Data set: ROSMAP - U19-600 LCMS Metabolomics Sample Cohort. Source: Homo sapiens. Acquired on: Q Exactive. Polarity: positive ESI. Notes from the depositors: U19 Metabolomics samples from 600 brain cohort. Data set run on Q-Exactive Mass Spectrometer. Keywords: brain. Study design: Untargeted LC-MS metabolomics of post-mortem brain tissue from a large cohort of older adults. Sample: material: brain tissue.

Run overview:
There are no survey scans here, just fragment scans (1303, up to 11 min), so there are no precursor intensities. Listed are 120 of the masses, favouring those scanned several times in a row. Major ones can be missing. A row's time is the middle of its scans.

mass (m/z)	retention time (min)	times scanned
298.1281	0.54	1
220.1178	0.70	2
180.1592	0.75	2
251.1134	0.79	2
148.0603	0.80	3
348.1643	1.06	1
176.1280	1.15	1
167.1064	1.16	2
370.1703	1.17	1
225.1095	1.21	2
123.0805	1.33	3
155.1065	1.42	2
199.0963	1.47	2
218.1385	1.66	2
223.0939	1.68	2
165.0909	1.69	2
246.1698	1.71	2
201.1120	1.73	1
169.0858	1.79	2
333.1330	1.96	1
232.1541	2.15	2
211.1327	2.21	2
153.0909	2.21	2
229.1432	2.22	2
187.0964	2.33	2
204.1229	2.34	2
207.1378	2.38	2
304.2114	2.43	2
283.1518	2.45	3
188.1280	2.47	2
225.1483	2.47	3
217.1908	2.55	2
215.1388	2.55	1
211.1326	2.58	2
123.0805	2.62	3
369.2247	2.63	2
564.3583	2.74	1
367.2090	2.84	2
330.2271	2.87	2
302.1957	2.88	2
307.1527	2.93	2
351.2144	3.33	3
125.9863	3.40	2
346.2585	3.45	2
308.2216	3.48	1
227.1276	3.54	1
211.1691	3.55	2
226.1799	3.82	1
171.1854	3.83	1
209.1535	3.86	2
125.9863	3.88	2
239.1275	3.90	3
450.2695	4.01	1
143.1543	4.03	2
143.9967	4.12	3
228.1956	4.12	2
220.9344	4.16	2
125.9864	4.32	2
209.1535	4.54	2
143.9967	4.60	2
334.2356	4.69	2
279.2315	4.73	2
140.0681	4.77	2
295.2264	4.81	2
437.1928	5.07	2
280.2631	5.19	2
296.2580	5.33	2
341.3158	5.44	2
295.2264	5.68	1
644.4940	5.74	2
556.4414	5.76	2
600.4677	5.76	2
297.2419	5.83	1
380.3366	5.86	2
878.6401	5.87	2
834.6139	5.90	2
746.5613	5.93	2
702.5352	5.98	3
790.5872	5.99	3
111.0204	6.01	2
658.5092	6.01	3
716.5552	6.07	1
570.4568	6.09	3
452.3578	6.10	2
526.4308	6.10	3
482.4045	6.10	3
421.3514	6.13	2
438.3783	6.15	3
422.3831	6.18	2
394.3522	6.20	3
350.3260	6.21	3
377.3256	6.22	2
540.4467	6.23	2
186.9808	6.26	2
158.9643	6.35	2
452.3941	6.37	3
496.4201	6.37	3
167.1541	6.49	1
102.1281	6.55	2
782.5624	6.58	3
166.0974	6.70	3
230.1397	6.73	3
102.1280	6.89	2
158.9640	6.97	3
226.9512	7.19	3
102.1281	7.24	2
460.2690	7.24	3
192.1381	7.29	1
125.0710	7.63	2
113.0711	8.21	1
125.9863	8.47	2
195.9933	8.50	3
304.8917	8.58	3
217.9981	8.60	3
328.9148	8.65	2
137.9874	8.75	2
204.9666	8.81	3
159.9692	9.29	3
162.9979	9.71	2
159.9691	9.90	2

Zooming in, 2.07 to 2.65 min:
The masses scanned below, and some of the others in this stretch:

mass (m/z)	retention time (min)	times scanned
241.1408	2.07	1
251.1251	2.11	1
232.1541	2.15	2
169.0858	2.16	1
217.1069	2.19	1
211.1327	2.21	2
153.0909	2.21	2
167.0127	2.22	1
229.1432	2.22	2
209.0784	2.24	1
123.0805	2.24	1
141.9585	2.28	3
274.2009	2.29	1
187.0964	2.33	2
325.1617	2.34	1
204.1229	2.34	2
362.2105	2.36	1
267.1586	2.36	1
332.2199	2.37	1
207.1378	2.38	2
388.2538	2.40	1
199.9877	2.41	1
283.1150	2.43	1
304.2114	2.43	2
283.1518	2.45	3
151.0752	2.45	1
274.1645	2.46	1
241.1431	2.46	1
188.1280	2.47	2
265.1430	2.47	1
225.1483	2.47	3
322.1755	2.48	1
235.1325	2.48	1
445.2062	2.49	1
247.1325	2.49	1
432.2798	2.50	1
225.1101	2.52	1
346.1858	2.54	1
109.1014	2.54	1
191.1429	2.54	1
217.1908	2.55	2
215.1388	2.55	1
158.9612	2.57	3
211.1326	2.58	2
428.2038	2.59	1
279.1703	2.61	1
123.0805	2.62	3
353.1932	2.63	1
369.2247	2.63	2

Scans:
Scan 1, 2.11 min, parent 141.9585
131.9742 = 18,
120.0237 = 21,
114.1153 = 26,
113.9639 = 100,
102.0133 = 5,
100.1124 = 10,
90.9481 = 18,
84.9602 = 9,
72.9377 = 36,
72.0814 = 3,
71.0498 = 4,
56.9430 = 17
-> Likely inorganic or metal-containing ion.

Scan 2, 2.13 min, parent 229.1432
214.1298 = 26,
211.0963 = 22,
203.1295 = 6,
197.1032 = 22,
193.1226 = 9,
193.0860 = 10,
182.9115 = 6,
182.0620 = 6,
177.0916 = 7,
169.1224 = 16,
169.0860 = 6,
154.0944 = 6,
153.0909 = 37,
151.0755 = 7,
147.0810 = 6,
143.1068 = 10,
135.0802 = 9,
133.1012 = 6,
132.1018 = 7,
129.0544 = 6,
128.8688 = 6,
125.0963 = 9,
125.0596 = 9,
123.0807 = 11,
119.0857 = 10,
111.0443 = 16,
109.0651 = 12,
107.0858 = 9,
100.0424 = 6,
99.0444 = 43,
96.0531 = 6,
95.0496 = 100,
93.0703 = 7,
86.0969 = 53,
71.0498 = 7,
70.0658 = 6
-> Precursor loses C2H4O2 to 169.1224. Small ions: 169.1224 C10H17O2+, 169.0860 C9H13O3+, 143.1068 C8H15O2+, 129.0544 C6H9O3+, 125.0963 C8H13O+, 125.0596 C7H9O2+, 123.0807 C8H11O+, 111.0443 C6H7O2+, 109.0651 C7H9O+, 107.0858 C8H11+, 99.0444 C5H7O2+, 95.0496 C6H7O+, 93.0703 C7H9+, 86.0969 C5H12N+. Commonly read as 86.0969 (leucine or isoleucine immonium), though other structures fit.

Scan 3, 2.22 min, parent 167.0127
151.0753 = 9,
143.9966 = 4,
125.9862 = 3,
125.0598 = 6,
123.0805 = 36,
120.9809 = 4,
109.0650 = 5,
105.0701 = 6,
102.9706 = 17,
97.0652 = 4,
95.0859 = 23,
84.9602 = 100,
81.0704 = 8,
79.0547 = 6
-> Reads as calcium adduct ion (CaC5H7N2O2+). A better scan would help confirm this.

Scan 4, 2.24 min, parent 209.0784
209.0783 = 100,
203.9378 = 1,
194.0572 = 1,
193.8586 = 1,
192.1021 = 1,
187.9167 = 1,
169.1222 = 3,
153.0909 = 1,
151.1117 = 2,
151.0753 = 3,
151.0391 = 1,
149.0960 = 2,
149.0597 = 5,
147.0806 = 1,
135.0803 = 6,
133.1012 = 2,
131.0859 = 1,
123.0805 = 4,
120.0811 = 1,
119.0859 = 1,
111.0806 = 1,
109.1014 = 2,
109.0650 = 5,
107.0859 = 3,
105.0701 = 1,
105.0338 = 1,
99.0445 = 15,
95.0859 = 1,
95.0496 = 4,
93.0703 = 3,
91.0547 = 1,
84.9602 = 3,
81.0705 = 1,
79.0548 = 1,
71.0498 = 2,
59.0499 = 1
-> Ion C9H14NaO4+, likely [M+Na]+ of C9H14O4; structure open. A better scan would help confirm this.
Peak assignments: 209.0783 = C9H14NaO4+ precursor; 151.0753 = C9H11O2+; 149.0597 = C9H9O2+; 135.0803 = C9H11O+; 123.0805 = C8H11O+ loss of CH3NaO3; 111.0806 = C7H11O+ loss of C2H3NaO3; 109.0650 = C7H9O+ loss of C2H5NaO3; 107.0859 = C8H11+ loss of CH3NaO4; 105.0701 = C8H9+; 105.0338 = C7H5O+; 99.0445 = C5H7O2+ loss of C4H7NaO2; 95.0859 = C7H11+ loss of C2H3NaO4; 95.0496 = C6H7O+ loss of C3H7NaO3; 93.0703 = C7H9+ loss of C2H5NaO4; 91.0547 = C7H7+; 81.0705 = C6H9+ loss of C3H5NaO4; 79.0548 = C6H7+ loss of C3H7NaO4; 71.0498 = C4H7O+ loss of C5H7NaO3; 59.0499 = C3H7O+ loss of C6H7NaO3

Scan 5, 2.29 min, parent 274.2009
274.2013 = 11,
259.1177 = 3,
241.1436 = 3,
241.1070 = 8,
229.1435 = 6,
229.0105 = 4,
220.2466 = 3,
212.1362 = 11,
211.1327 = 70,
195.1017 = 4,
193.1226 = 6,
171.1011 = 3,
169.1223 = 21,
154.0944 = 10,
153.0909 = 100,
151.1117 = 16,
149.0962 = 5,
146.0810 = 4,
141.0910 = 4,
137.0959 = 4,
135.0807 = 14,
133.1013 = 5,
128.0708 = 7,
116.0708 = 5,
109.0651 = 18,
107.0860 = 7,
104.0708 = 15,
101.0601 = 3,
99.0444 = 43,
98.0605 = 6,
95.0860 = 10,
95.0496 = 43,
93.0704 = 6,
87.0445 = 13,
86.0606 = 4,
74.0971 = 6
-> Ion formula probably C14H28NO4+.
Peak assignments: 274.2013 = C14H28NO4+ precursor; 229.1435 = C12H21O4+ loss of C2H7N; 211.1327 = C12H19O3+; 193.1226 = C12H17O2+; 169.1223 = C10H17O2+ loss of C4H11NO2; 149.0962 = C10H13O+; 141.0910 = C8H13O2+ loss of C6H15NO2; 135.0807 = C9H11O+; 133.1013 = C10H13+; 109.0651 = C7H9O+; 107.0860 = C8H11+; 99.0444 = C5H7O2+ loss of C9H21NO2; 95.0860 = C7H11+ loss of C7H17NO4; 95.0496 = C6H7O+; 93.0704 = C7H9+; 87.0445 = C4H7O2+ loss of C10H21NO2

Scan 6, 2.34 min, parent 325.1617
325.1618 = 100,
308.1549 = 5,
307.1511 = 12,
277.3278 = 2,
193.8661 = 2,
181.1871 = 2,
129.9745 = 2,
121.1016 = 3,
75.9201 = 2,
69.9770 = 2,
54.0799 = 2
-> Ion formula probably C15H26NaO6+.

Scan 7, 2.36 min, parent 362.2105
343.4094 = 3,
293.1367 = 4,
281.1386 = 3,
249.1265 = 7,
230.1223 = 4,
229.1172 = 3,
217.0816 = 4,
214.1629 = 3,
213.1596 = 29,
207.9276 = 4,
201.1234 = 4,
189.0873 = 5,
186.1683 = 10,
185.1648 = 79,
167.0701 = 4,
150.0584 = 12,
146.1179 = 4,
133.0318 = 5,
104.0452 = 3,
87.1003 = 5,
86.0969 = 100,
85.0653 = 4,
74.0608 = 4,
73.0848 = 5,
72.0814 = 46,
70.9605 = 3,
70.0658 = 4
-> Ion C16H32N3O4S+, likely [M+H]+ of C16H31N3O4S; structure open. Class: Polypeptides.
Ranked candidates for C16H31N3O4S [M+H]+: Ile-Val-Met, CCC(C)C(N)C(=O)NC(C(=O)NC(CCSC)C(=O)O)C(C)C, p=0.19; Leu-Val-Met, CSCCC(NC(=O)C(NC(=O)C(N)CC(C)C)C(C)C)C(=O)O, p=0.05; Val-Ile-Met, CCC(C)C(NC(=O)C(N)C(C)C)C(=O)NC(CCSC)C(=O)O, p=0.04; something else, p=0.72
Peak assignments: 249.1265 = C10H21N2O3S+ loss of C6H11NO; 213.1596 = C11H21N2O2+ loss of C5H11NO2S; 201.1234 = C9H17N2O3+ loss of C7H15NOS; 189.0873 = C7H13N2O4+ loss of C9H19NS; 185.1648 = C10H21N2O+ loss of C6H11NO3S; 150.0584 = C5H12NO2S+; 146.1179 = C7H16NO2+; 133.0318 = C5H9O2S+; 86.0969 = C5H12N+; 72.0814 = C4H10N+

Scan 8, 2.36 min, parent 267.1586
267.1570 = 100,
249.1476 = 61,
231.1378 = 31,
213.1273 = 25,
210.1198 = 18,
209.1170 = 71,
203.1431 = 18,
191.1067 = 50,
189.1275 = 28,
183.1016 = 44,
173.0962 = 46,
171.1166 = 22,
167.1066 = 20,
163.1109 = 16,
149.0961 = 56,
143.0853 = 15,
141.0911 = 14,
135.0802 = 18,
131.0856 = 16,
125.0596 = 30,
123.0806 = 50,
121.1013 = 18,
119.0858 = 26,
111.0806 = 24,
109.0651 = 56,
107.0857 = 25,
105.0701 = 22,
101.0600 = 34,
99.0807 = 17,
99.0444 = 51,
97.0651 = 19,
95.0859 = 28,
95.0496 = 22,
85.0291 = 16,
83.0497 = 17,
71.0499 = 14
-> Precursor loses H2O to 249.1476, 2 H2O to 231.1378, 3 H2O to 213.1273, CH2O2 + H2O to 203.1431. Small ions: 149.0961 C10H13O+, 141.0911 C8H13O2+, 135.0802 C9H11O+, 131.0856 C10H11+, 125.0596 C7H9O2+, 123.0806 C8H11O+, 121.1013 C9H13+, 119.0858 C9H11+, 111.0806 C7H11O+, 109.0651 C7H9O+, 107.0857 C8H11+, 105.0701 C8H9+, 101.0600 C5H9O2+, 99.0807 C6H11O+, 99.0444 C5H7O2+, 97.0651 C6H9O+, 95.0859 C7H11+, 95.0496 C6H7O+, 83.0497 C5H7O+.

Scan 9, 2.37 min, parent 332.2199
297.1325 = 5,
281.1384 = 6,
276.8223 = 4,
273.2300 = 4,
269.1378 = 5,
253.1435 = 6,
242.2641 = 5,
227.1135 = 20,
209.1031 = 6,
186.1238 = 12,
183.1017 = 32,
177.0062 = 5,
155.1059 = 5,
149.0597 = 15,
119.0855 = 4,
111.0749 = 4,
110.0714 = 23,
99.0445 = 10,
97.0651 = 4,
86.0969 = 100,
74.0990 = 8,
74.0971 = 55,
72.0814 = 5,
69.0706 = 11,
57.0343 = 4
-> Small ions: 110.0714 C5H8N3+, 99.0445 C5H7O2+, 86.0969 C5H12N+. Commonly read as 110.0714 (histidine immonium), 86.0969 (leucine or isoleucine immonium), though other structures fit.

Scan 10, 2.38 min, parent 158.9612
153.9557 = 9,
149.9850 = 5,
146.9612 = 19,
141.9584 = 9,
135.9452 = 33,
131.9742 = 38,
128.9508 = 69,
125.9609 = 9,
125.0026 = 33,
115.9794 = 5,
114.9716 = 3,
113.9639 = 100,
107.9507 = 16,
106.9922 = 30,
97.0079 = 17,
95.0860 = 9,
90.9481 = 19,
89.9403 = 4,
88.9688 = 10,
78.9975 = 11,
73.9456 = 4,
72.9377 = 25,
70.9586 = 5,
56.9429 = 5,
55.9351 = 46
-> Likely inorganic or metal-containing ion.

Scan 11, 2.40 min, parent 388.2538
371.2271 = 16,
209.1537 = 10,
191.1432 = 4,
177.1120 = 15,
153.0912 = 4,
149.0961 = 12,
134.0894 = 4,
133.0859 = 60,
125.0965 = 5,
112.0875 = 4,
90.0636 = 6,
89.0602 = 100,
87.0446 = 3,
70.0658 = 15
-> [M+NH4]+ of C16H34O9, probably Octaethylene glycol, OCCOCCOCCOCCOCCOCCOCCOCCO.
Ranked candidates for C16H34O9 [M+NH4]+: Octaethylene glycol, OCCOCCOCCOCCOCCOCCOCCOCCO, p=0.87; something else, p=0.13
Peak assignments: 371.2271 = C16H35O9+ loss of NH3; 209.1537 = C13H21O2+; 191.1432 = C13H19O+; 177.1120 = C8H17O4+ from *CCOCCOCCOCCO; 153.0912 = C9H13O2+; 149.0961 = C10H13O+; 133.0859 = C6H13O3+ from *CCOCCOCCO; 125.0965 = C8H13O+; 89.0602 = C4H9O2+ from *CCOCCO

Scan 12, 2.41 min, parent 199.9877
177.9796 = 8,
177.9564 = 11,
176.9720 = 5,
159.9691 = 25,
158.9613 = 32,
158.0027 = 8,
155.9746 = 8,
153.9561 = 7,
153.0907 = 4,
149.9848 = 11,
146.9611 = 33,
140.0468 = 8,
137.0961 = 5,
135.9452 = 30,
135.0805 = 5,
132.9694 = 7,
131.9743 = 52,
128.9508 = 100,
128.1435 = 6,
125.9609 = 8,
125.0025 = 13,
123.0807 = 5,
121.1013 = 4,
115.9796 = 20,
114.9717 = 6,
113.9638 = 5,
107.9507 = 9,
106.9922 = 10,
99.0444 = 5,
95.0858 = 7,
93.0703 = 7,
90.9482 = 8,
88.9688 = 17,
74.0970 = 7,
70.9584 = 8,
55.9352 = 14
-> Likely inorganic or metal-containing ion.

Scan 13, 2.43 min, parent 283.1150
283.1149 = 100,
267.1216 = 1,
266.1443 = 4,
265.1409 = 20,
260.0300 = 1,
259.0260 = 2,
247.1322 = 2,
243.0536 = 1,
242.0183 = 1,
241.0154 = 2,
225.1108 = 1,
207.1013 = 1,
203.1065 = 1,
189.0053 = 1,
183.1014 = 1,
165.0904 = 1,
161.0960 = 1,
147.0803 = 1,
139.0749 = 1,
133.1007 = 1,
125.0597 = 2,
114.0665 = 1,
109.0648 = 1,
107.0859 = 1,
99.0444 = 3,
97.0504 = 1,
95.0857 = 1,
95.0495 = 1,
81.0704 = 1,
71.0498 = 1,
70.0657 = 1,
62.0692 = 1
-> Ion formula probably C12H20NaO6+. Another ion of the same compound would help confirm this.

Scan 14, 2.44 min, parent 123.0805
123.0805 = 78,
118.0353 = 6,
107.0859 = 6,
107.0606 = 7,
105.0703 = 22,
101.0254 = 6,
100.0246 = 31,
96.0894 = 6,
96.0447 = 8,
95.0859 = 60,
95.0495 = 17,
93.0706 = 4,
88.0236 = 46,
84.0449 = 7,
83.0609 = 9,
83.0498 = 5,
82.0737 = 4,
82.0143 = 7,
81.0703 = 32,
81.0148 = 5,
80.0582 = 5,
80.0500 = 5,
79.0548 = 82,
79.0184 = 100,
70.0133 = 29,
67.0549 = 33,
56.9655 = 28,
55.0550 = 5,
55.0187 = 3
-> Ion C8H11O+, likely [M+H]+ of C8H10O; structure open.
Peak assignments: 123.0805 = C8H11O+ precursor; 105.0703 = C8H9+ loss of H2O; 95.0859 = C7H11+ loss of CO; 95.0495 = C6H7O+ loss of C2H4; 93.0706 = C7H9+ loss of CH2O; 83.0498 = C5H7O+ loss of C3H4; 81.0703 = C6H9+ loss of C2H2O; 79.0548 = C6H7+ loss of C2H4O; 79.0184 = C5H3O+ loss of C3H8; 67.0549 = C5H7+ loss of C3H4O; 55.0550 = C4H7+ loss of C4H4O

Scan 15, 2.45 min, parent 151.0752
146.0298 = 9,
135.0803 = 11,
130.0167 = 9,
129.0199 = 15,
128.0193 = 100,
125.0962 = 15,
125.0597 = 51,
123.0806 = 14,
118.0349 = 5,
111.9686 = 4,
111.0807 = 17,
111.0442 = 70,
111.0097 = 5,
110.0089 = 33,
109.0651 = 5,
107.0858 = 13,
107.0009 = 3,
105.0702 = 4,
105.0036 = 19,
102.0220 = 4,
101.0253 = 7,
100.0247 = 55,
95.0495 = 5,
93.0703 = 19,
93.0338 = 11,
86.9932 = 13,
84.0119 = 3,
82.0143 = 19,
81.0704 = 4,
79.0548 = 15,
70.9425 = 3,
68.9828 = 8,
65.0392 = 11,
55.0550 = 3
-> Ion formula probably C9H11O2+. Much of the strong signal is not assigned to this ion.

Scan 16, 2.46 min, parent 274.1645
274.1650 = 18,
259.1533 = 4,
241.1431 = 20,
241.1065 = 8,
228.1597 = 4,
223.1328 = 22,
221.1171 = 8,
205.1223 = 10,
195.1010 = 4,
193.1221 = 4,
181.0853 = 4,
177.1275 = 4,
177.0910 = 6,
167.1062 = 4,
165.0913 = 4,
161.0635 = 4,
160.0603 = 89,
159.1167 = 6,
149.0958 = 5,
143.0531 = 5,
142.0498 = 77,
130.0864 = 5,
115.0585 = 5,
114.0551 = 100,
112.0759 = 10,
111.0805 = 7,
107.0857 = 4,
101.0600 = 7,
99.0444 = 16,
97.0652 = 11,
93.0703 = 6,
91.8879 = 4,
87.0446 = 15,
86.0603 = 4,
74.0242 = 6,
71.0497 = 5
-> Ion C13H24NO5+, likely [M+H]+ of C13H23NO5; structure open.
Peak assignments: 274.1650 = C13H24NO5+ precursor; 221.1171 = C13H17O3+ loss of 2 H2O + NH3; 181.0853 = C10H13O3+; 177.1275 = C12H17O+; 177.0910 = C11H13O2+; 160.0603 = C6H10NO4+ loss of C7H14O; 159.1167 = C12H15+; 149.0958 = C10H13O+; 142.0498 = C6H8NO3+ loss of C7H16O2; 130.0864 = C6H12NO2+ loss of C7H12O3; 114.0551 = C5H8NO2+ loss of C8H16O3; 112.0759 = C6H10NO+ loss of C7H14O4; 111.0805 = C7H11O+ loss of C6H13NO4; 107.0857 = C8H11+ loss of C5H13NO5; 101.0600 = C5H9O2+ loss of C8H15NO3; 99.0444 = C5H7O2+ loss of C8H17NO3; 97.0652 = C6H9O+ loss of C7H15NO4; 93.0703 = C7H9+ loss of C6H15NO5; 87.0446 = C4H7O2+ loss of C9H17NO3; 74.0242 = C2H4NO2+; 71.0497 = C4H7O+

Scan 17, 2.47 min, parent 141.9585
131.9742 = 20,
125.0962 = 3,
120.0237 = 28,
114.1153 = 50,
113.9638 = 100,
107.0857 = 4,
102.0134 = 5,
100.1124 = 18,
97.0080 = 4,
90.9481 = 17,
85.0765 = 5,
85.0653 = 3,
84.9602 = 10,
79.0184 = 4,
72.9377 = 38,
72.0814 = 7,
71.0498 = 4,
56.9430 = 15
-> Likely inorganic or metal-containing ion.

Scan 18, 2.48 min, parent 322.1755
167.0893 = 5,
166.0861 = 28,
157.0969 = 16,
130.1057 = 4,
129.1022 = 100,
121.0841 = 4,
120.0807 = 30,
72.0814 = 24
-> Ion C16H24N3O4+, likely [M+H]+ of C16H23N3O4; structure open.
Peak assignments: 166.0861 = C9H12NO2+ loss of C7H12N2O2; 157.0969 = C7H13N2O2+ loss of C9H11NO2; 129.1022 = C6H13N2O+ loss of C10H11NO3; 120.0807 = C8H10N+; 72.0814 = C4H10N+

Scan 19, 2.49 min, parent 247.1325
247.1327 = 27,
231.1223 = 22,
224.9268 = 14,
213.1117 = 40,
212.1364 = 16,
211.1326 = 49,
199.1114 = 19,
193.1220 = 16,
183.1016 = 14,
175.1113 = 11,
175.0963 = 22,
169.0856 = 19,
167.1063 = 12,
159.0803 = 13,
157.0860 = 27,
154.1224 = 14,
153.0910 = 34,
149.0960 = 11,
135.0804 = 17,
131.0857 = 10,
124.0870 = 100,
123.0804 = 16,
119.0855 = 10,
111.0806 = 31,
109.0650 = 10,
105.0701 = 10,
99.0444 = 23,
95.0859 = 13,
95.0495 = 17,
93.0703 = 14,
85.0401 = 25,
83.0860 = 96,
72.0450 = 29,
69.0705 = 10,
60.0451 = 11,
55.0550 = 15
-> The ion is C15H19O3+.
Peak assignments: 247.1327 = C15H19O3+ precursor; 199.1114 = C14H15O+ loss of CH4O2; 193.1220 = C12H17O2+ loss of C3H2O; 183.1016 = C10H15O3+ loss of C5H4; 175.1113 = C12H15O+ loss of C3H4O2; 169.0856 = C9H13O3+ loss of C6H6; 167.1063 = C10H15O2+ loss of C5H4O; 159.0803 = C11H11O+ loss of C4H8O2; 157.0860 = C8H13O3+ loss of C7H6; 153.0910 = C9H13O2+ loss of C6H6O; 149.0960 = C10H13O+ loss of C5H6O2; 135.0804 = C9H11O+ loss of C6H8O2; 131.0857 = C10H11+ loss of C5H8O3; 123.0804 = C8H11O+ loss of C7H8O2; 119.0855 = C9H11+ loss of C6H8O3; 111.0806 = C7H11O+ loss of C8H8O2; 109.0650 = C7H9O+ loss of C8H10O2; 105.0701 = C8H9+ loss of C7H10O3; 99.0444 = C5H7O2+ loss of C10H12O; 95.0859 = C7H11+ loss of C8H8O3; 95.0495 = C6H7O+ loss of C9H12O2; 93.0703 = C7H9+ loss of C8H10O3; 83.0860 = C6H11+ loss of C9H8O3; 69.0705 = C5H9+ loss of C10H10O3; 55.0550 = C4H7+ loss of C11H12O3

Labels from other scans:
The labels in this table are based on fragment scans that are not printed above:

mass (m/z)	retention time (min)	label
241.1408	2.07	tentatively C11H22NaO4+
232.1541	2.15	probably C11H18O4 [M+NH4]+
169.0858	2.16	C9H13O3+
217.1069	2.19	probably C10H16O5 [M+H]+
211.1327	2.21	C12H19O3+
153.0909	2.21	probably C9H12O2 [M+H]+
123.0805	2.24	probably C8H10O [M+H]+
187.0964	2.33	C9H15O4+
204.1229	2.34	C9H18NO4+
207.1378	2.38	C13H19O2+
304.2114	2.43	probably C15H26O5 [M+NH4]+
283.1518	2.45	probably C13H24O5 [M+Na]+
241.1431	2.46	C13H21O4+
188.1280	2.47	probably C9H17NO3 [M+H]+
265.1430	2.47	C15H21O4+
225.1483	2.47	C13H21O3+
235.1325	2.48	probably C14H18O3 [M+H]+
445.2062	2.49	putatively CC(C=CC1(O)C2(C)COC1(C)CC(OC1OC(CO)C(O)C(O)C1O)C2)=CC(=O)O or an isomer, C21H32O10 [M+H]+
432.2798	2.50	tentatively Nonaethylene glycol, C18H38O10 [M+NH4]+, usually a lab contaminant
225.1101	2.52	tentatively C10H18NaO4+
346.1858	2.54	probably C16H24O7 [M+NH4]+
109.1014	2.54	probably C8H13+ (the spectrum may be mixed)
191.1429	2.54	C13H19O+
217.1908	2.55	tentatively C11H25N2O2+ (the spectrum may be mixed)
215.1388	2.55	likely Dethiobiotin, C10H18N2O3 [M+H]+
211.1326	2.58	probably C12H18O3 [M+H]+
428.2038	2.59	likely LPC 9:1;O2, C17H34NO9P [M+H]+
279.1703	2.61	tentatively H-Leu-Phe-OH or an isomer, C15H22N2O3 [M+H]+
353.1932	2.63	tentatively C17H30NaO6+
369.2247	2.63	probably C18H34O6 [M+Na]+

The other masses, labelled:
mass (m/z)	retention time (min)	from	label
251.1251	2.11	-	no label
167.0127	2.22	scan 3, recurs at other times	probably a calcium adduct ion (perhaps background, or a peak's tail)
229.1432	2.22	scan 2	no label
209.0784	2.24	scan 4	probably C9H14O4 [M+Na]+
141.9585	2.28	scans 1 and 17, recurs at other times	probably an inorganic or metal-containing ion (perhaps background, or a peak's tail)
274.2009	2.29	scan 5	tentatively C14H28NO4+
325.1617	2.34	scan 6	tentatively C15H26NaO6+
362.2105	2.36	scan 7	probably C16H31N3O4S [M+H]+
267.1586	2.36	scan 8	no label
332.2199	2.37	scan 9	no label
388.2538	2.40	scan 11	likely Octaethylene glycol, C16H34O9 [M+NH4]+, usually a lab contaminant
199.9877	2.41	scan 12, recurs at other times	probably an inorganic or metal-containing ion (perhaps background, or a peak's tail)
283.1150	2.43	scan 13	tentatively C12H20NaO6+
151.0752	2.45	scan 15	tentatively C9H11O2+ (the spectrum may be mixed)
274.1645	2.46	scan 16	probably C13H23NO5 [M+H]+
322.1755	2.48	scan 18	probably C16H23N3O4 [M+H]+
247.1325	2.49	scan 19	C15H19O3+
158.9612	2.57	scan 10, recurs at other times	probably an inorganic or metal-containing ion (perhaps background, or a peak's tail)
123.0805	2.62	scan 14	probably C8H10O [M+H]+